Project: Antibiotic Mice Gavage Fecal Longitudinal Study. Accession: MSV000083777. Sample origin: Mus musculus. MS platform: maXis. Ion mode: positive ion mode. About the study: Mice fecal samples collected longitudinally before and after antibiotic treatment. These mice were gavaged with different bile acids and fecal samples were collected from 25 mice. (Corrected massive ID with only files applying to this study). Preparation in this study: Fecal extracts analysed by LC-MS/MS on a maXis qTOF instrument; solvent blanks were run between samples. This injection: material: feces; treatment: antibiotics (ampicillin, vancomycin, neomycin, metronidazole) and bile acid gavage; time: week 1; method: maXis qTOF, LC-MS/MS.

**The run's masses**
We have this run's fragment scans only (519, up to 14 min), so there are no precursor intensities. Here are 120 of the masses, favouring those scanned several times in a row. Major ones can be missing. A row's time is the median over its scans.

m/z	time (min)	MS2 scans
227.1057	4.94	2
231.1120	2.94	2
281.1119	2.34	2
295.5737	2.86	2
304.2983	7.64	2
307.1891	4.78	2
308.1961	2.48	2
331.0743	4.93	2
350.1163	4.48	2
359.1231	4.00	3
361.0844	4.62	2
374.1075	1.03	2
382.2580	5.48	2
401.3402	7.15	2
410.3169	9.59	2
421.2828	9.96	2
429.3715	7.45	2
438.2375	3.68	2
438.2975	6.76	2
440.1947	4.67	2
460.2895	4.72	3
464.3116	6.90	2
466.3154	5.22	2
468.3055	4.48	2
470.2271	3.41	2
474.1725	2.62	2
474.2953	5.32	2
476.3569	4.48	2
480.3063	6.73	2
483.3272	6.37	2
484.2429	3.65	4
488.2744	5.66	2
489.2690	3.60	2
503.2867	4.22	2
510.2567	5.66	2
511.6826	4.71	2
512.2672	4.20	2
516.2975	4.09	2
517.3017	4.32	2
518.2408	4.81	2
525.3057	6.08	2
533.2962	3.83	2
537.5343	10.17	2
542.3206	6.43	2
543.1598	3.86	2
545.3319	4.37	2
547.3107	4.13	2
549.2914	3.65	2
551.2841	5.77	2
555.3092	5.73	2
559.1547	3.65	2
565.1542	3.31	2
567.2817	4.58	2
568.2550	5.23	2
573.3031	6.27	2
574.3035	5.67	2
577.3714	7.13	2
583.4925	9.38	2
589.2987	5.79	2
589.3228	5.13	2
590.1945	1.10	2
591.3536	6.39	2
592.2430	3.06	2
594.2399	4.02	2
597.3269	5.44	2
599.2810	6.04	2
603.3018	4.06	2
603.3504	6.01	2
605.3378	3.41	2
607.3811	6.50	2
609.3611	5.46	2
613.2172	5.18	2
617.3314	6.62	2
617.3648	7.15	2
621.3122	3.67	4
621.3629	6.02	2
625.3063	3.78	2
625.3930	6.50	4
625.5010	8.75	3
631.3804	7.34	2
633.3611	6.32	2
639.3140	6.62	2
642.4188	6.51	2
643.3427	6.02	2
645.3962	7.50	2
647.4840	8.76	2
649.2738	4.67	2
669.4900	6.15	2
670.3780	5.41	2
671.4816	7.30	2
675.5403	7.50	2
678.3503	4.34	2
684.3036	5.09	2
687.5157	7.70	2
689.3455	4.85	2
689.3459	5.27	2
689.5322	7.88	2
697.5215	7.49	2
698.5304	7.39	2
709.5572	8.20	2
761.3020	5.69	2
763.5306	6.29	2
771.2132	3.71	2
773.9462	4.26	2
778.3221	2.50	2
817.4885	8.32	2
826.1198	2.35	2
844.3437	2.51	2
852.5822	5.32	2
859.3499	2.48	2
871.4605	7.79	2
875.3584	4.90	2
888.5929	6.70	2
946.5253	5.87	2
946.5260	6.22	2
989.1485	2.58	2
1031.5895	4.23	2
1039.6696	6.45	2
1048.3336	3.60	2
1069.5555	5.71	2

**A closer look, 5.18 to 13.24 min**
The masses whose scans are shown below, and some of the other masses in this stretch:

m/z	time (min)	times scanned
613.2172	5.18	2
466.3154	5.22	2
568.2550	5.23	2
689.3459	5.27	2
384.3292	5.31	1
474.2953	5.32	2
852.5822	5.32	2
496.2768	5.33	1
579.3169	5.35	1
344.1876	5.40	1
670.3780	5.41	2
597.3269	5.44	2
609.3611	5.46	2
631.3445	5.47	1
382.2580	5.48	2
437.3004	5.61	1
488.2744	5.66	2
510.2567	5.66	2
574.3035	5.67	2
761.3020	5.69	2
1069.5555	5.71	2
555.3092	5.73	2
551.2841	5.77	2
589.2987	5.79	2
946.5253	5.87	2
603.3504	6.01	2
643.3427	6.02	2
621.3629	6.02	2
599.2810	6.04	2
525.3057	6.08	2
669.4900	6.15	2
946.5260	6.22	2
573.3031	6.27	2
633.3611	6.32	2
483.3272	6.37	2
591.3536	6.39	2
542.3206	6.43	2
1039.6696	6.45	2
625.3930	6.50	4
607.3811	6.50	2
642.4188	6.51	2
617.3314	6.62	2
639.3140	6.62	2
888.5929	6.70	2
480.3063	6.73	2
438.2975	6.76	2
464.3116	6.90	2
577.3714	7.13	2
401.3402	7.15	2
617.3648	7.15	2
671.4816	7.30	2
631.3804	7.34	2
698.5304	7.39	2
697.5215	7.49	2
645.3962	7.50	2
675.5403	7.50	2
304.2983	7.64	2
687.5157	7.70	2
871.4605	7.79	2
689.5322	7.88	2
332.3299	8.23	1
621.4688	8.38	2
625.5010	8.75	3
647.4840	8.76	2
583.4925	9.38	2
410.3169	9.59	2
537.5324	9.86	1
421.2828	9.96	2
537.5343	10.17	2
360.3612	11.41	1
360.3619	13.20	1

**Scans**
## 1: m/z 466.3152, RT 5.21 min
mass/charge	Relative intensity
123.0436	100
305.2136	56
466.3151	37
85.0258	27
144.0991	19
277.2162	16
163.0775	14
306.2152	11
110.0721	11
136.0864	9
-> Tentative composition C26H44NO6+.
Fragment ions: m/z 466.3151 precursor | m/z 277.2162 C18H29O2+ (C8H15NO4 lost) | m/z 123.0436 C7H7O2+

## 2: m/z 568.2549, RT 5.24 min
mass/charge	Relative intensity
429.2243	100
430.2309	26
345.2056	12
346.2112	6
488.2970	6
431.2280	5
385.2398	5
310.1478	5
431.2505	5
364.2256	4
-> C26H43NNaO9S+; most likely C26H43NO9S as [M+Na]+. No structure assigned. This ion alone may not settle the call.
Fragment ions: m/z 488.2970 C26H43NNaO6+ (SO3 lost) | m/z 430.2309 C23H35NaO6+•

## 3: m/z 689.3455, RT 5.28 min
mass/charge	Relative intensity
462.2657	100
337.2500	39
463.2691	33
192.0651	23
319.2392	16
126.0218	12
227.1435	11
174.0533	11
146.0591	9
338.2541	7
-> Tentative composition C36H53N2O9S+.
Structure candidates for C36H52N2O9S [M+H]+, most likely first: CC(CCC(=O)NCCS(=O)(=O)O)C1CCC2C3C(O)CC4CC(OC(=O)CC5C(=O)Nc6ccccc65)CCC4(C)C3CC(O)C12C (in silico): 0.16 | none of these: 0.84
Fragment ions: m/z 227.1435 C16H19O+ | m/z 192.0651 C10H10NO3+ | m/z 146.0591 C9H8NO+ | m/z 126.0218 C2H8NO3S+

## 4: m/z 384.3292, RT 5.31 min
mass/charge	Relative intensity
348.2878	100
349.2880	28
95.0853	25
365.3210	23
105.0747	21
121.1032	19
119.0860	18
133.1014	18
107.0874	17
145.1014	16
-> By mass alone: 145.1014 C11H13+, 133.1014 C10H13+, 119.0860 C9H11+, 95.0853 C7H11+. No confident formula. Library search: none.

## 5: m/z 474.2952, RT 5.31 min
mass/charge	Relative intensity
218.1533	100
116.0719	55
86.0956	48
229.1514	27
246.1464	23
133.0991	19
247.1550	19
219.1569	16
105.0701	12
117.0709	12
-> Tentative composition C26H40N3O5+. This scan alone may not settle the call.
Fragment ions: m/z 247.1550 C12H23O5+ | m/z 218.1533 C14H20NO+ | m/z 105.0701 C8H9+ | m/z 86.0956 C5H12N+

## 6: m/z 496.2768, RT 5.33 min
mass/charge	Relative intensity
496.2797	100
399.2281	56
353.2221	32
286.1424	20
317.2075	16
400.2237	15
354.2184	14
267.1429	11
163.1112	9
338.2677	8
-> Tentative composition C26H39N3NaO5+. This ion alone may not settle the call.
Fragment ions: m/z 496.2797 precursor | m/z 399.2281 C23H31N2O4+ (C3H8NNaO lost) | m/z 163.1112 C11H15O+

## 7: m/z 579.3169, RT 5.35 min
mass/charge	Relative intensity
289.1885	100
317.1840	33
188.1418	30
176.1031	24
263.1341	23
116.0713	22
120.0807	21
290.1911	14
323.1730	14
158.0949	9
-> C32H43N4O6+; most likely C32H42N4O6 as [M+H]+. No structure assigned. This scan alone may not settle the call.
Fragment ions: m/z 317.1840 C18H25N2O3+ | m/z 263.1341 C9H19N4O5+ | m/z 176.1031 C6H14N3O3+ | m/z 120.0807 C8H10N+ | m/z 116.0713 C5H10NO2+

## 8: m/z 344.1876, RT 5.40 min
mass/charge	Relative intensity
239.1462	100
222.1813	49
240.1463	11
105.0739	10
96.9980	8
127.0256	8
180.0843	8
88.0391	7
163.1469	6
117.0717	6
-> By mass alone: 88.0391 C3H6NO2+. No confident formula. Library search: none.

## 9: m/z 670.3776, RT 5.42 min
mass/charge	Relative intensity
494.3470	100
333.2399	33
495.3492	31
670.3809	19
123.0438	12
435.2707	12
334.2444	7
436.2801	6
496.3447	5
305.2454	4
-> C34H56NO12+; most likely C34H55NO12 as [M+H]+. No structure assigned.
Structure candidates for C34H55NO12 [M+H]+, most likely first: C[N+](C)(C)CC(CC(=O)[O-])OC(=O)CCCCCCCCCCCCCCc1cc(O)cc(OC2OC(C(=O)O)C(O)C(O)C2O)c1 (in silico): 0.22 | none of these: 0.78
Fragment ions: m/z 670.3809 precursor | m/z 496.3447 C24H50NO9+ (C10H6O3 lost) | m/z 494.3470 C28H48NO6+ (C6H8O6 lost) | m/z 435.2707 C25H39O6+ | m/z 333.2399 C21H33O3+ | m/z 123.0438 C7H7O2+

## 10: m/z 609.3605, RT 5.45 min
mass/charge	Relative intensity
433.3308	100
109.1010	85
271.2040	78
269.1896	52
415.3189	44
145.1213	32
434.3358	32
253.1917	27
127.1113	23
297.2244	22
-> C33H53O10+; most likely C33H52O10 as [M+H]+. No structure assigned. Likely class: Steroids and steroid derivatives.
Fragment ions: m/z 433.3308 C27H45O4+ (C6H8O6 lost) | m/z 415.3189 C27H43O3+ (C6H10O7 lost) | m/z 271.2040 C19H27O+ | m/z 269.1896 C19H25O+ | m/z 145.1213 C8H17O2+ | m/z 127.1113 C8H15O+ | m/z 109.1010 C8H13+

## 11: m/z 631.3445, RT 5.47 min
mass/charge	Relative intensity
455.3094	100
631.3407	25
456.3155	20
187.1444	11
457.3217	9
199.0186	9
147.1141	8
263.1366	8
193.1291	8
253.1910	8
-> Appears at about the same time as scan 10, and the two masses fit one molecule, C33H52O10, as [M+H]+ there and [M+Na]+ here. So this ion is probably C33H52NaO10+.

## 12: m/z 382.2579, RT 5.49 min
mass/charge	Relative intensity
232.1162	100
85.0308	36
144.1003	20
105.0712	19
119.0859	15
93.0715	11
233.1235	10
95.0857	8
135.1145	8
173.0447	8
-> Composition C21H36NO5+; not identified further. This scan alone may not settle the call.
Fragment ions: m/z 232.1162 C10H18NO5+ (C11H18 lost) | m/z 173.0447 C7H9O5+ | m/z 119.0859 C9H11+ | m/z 95.0857 C7H11+

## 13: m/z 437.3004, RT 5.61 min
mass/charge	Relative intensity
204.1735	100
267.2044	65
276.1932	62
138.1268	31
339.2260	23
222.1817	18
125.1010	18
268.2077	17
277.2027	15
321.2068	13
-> Tentative composition C24H41N2O5+.
Fragment ions: m/z 339.2260 C18H31N2O4+ (C6H10O lost) | m/z 321.2068 C19H29O4+ (C5H12N2O lost) | m/z 277.2027 C17H27NO2+• | m/z 204.1735 C14H22N+ | m/z 138.1268 C9H16N+

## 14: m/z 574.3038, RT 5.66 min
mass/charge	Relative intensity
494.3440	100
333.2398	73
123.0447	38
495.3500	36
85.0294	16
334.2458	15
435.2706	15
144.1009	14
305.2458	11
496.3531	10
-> C28H48NO9S+; most likely C28H47NO9S as [M+H]+. No structure assigned.
Structure candidates for C28H47NO9S [M+H]+, most likely first: C[N+](C)(C)CC(CC(=O)[O-])OC(=O)CCCCCCCCCCCCCCc1cc(O)cc(OS(=O)(=O)O)c1 (in silico): 0.21 | none of these: 0.79
Fragment ions: m/z 494.3440 C28H48NO6+ (SO3 lost) | m/z 333.2398 C21H33O3+ | m/z 305.2458 C20H33O2+ | m/z 144.1009 C7H14NO2+ | m/z 123.0447 C7H7O2+

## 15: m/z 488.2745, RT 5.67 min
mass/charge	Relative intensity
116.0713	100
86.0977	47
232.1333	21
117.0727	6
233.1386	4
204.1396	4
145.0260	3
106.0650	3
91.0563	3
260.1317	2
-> Composition C26H38N3O6+; not identified further. Likely class: Carboxylic acids and derivatives.
Fragment ions: m/z 232.1333 C14H18NO2+ | m/z 116.0713 C5H10NO2+

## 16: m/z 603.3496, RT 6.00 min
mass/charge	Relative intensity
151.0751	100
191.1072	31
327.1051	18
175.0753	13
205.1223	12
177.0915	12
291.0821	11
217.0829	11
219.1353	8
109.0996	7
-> Composition C34H51O9+; not identified further.
Fragment ions: m/z 327.1051 C15H19O8+ | m/z 205.1223 C13H17O2+ | m/z 191.1072 C12H15O2+ | m/z 177.0915 C11H13O2+ | m/z 175.0753 C11H11O2+ | m/z 151.0751 C9H11O2+

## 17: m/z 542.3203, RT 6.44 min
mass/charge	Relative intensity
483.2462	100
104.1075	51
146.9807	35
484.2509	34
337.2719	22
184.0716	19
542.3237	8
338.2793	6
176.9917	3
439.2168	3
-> Composition C26H50NNaO7P+; not identified further. Likely class: Glycerophospholipids.
Fragment ions: m/z 542.3237 precursor | m/z 483.2462 C23H41NaO7P+ (C3H9N lost) | m/z 146.9807 C2H5NaO4P+ | m/z 104.1075 C5H14NO+

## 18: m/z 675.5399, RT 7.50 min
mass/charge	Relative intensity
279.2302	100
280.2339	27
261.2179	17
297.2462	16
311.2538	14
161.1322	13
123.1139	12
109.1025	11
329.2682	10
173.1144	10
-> Tentatively the lipid PE-Cer 35:1;O2 (C37H75N2O6P, [M+H]+). This scan alone may not settle the call.
Fragment ions: m/z 279.2302 C18H31O2+ | m/z 261.2179 C13H29N2O3+ | m/z 161.1322 C12H17+

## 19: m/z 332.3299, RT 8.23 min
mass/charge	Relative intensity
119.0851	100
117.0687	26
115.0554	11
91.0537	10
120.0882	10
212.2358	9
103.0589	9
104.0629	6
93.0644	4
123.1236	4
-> [M]+ of C23H42N; a weak lead is dodecyl-[(4-ethylphenyl)methyl]-dimethylazanium, CCCCCCCCCCCC[N+](C)(C)Cc1ccc(CC)cc1 or something close to it.
Fragment ions: m/z 212.2358 C14H30N+ (C9H12 lost) | m/z 119.0851 C9H11+ | m/z 117.0687 C9H9+ | m/z 91.0537 C7H7+

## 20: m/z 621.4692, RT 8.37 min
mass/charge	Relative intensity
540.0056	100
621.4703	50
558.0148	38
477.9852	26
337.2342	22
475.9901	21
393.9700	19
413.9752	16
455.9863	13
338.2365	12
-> Tentative composition C35H66NaO7+. This scan alone may not settle the call. Some main peaks are unassigned, so the spectrum may be mixed.

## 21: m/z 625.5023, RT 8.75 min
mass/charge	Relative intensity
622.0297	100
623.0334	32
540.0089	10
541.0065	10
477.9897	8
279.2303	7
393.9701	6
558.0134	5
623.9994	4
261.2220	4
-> Tentative composition C37H69O7+. This ion alone may not settle the call. Some main peaks are unassigned, so the spectrum may be mixed.

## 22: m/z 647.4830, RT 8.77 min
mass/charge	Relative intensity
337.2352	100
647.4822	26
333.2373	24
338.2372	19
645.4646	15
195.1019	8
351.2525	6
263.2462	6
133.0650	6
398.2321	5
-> Tentative composition C37H68NaO7+. This ion alone may not settle the call.
Fragment ions: m/z 647.4822 precursor | m/z 351.2525 C21H35O4+ | m/z 195.1019 C11H15O3+ | m/z 133.0650 C9H9O+

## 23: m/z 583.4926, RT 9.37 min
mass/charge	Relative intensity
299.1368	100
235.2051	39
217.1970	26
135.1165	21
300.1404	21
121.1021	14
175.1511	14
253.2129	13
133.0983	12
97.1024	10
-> Tentative composition C35H67O6+. This ion alone may not settle the call. Some main peaks are unassigned, so the spectrum may be mixed.

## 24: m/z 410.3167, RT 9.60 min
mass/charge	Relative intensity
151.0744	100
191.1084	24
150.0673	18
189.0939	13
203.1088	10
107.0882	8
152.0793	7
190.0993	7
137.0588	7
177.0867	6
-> No confident formula. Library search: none.

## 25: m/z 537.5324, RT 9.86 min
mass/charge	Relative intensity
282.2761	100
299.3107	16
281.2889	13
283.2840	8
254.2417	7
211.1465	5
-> Tentative composition C34H69N2O2+. This scan alone may not settle the call. Some main peaks are unassigned, so the spectrum may be mixed.

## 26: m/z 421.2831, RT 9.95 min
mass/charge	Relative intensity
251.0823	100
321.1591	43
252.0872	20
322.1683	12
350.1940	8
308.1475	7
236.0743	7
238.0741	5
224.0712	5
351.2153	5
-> C27H37N2O2+; most likely C27H36N2O2 as [M+H]+. No structure assigned. This scan alone may not settle the call.
Structure candidates for C27H36N2O2 [M+H]+, most likely first: 1-(2-ethylhexylamino)-4-(pentylamino)anthracene-9,10-dione, CCCCCNc1ccc(NCC(CC)CCCC)c2c1C(=O)c1ccccc1C2=O: 0.09 | CCCCCCCCNc1ccc(NCCCCC)c2c1C(=O)c1ccccc1C2=O (in silico): 0.07 | none of these: 0.84
Fragment ions: m/z 322.1683 C20H22N2O2+• | m/z 321.1591 C20H21N2O2+ (C7H16 lost) | m/z 251.0823 C15H11N2O2+ (C12H26 lost) | m/z 224.0712 C14H10NO2+ (C13H27N lost)

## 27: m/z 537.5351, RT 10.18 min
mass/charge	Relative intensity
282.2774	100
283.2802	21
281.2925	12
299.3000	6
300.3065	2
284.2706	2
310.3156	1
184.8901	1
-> C34H69N2O2+; most likely C34H68N2O2 as [M+H]+. No structure assigned. This scan alone may not settle the call.
Structure candidates for C34H68N2O2 [M+H]+, most likely first: N-[2-(hexadecanoylamino)ethyl]hexadecanamide, CCCCCCCCCCCCCCCC(=O)NCCNC(=O)CCCCCCCCCCCCCCC: 0.45 | none of these: 0.55
Fragment ions: m/z 282.2774 C18H36NO+

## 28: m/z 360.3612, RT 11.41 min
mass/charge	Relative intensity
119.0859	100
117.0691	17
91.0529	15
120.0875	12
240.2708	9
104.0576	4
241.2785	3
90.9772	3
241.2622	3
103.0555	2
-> Tentative formulas, best first: C25H46N+ 0.58. Assuming C25H46N+: fragment formulas: 119.0859 C9H11+, 117.0691 C9H9+. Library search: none.

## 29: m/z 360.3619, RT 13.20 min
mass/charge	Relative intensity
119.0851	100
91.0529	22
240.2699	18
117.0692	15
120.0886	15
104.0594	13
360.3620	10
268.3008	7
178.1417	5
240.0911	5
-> [M]+ of C25H46N; probably Cetalkonium, CCCCCCCCCCCCCCCC[N+](C)(C)Cc1ccccc1 or a near isomer. Likely class: Benzene and substituted derivatives. This scan alone may not settle the call.
Fragment ions: m/z 360.3620 precursor | m/z 268.3008 C18H38N+ (C7H8 lost) | m/z 119.0851 C9H11+ | m/z 117.0692 C9H9+

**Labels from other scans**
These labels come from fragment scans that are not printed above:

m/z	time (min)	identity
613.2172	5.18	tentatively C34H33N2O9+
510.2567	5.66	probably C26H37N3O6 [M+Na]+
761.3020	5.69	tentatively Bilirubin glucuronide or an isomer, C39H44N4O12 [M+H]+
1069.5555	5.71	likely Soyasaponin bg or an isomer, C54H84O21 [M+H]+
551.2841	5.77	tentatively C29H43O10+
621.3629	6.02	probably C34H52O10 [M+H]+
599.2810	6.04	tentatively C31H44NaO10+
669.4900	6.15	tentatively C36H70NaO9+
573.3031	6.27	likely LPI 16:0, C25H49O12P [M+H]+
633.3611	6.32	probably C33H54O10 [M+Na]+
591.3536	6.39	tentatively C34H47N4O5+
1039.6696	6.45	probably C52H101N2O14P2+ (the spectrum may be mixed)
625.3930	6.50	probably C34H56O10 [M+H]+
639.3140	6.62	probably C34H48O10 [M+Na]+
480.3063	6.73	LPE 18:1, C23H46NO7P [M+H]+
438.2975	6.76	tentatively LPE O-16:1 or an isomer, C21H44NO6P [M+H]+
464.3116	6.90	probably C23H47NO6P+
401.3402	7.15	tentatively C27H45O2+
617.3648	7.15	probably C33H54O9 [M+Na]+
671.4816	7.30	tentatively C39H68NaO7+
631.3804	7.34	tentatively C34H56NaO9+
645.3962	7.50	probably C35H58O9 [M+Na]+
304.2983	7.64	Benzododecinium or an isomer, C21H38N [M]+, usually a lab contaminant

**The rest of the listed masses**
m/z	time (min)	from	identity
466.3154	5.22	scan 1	tentatively C26H44NO6+
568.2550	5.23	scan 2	probably C26H43NO9S [M+Na]+
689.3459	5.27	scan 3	tentatively C36H53N2O9S+
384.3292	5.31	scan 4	unlabelled
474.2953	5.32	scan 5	tentatively C26H40N3O5+
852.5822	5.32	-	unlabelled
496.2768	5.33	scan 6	tentatively C26H39N3NaO5+
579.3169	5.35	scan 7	probably C32H42N4O6 [M+H]+
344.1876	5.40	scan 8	unlabelled
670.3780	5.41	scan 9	probably C34H55NO12 [M+H]+
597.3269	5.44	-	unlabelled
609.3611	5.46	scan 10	probably C33H52O10 [M+H]+
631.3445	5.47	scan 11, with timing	probably [M+Na]+ of the molecule that gives 609.3611 (C33H52O10)
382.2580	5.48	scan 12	probably C21H36NO5+
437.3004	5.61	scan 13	tentatively C24H41N2O5+
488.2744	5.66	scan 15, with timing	probably [M+H]+ of the molecule that gives 510.2567 (C26H37N3O6)
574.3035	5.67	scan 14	probably C28H47NO9S [M+H]+
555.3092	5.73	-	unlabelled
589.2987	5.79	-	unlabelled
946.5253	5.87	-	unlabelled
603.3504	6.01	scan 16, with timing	probably [M+H-H2O]+ of the molecule that gives 621.3629 (C34H52O10)
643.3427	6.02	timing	probably [M+Na]+ of the molecule that gives 621.3629 (C34H52O10)
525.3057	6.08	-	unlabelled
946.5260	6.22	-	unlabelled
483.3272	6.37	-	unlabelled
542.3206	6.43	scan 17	C26H50NNaO7P+
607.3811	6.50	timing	probably [M+H-H2O]+ of the molecule that gives 625.3930 (C34H56O10)
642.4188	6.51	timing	probably [M+NH4]+ of the molecule that gives 625.3930 (C34H56O10)
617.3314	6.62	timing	probably [M+H]+ of the molecule that gives 639.3140 (C34H48O10)
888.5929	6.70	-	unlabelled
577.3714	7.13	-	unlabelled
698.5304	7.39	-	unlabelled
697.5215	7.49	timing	probably [M+Na]+ of the molecule that gives 675.5403 (tentatively PE-Cer 35:1;O2)
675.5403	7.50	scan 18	tentatively PE-Cer 35:1;O2, C37H75N2O6P [M+H]+
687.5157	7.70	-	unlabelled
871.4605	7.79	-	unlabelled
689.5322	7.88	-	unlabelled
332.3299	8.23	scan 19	tentatively dodecyl-[(4-ethylphenyl)methyl]-dimethylazanium or an isomer, C23H42N [M]+, usually a lab contaminant
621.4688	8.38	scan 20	tentatively C35H66NaO7+ (the spectrum may be mixed)
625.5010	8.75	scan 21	tentatively C37H69O7+ (the spectrum may be mixed)
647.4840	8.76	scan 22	tentatively C37H68NaO7+
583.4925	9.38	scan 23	tentatively C35H67O6+ (the spectrum may be mixed)
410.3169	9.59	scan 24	unlabelled
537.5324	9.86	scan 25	tentatively C34H69N2O2+ (the spectrum may be mixed)
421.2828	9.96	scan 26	probably C27H36N2O2 [M+H]+
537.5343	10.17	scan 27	probably C34H68N2O2 [M+H]+
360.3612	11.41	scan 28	unlabelled
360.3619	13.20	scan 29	likely Cetalkonium or an isomer, C25H46N [M]+, usually a lab contaminant

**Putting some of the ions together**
- At 5.46 min, 2 masses probably come from one molecule, C33H52O10: 609.3611 [M+H]+ and 631.3445 [M+Na]+.
- At 5.66 min, 2 masses probably come from one molecule, C26H37N3O6: 510.2567 [M+Na]+ and 488.2744 [M+H]+.
- At 6.02 min, 3 masses probably come from one molecule, C34H52O10: 621.3629 [M+H]+, 643.3427 [M+Na]+ and 603.3504 [M+H-H2O]+.
- At 6.50 min, 3 masses probably come from one molecule, C34H56O10: 625.3930 [M+H]+, 642.4188 [M+NH4]+ and 607.3811 [M+H-H2O]+.
- At 6.62 min, 2 masses probably come from one molecule, C34H48O10: 639.3140 [M+Na]+ and 617.3314 [M+H]+.
- At 7.50 min, 2 masses probably come from one molecule, tentatively PE-Cer 35:1;O2 (C37H75N2O6P): 675.5403 [M+H]+ and 697.5215 [M+Na]+.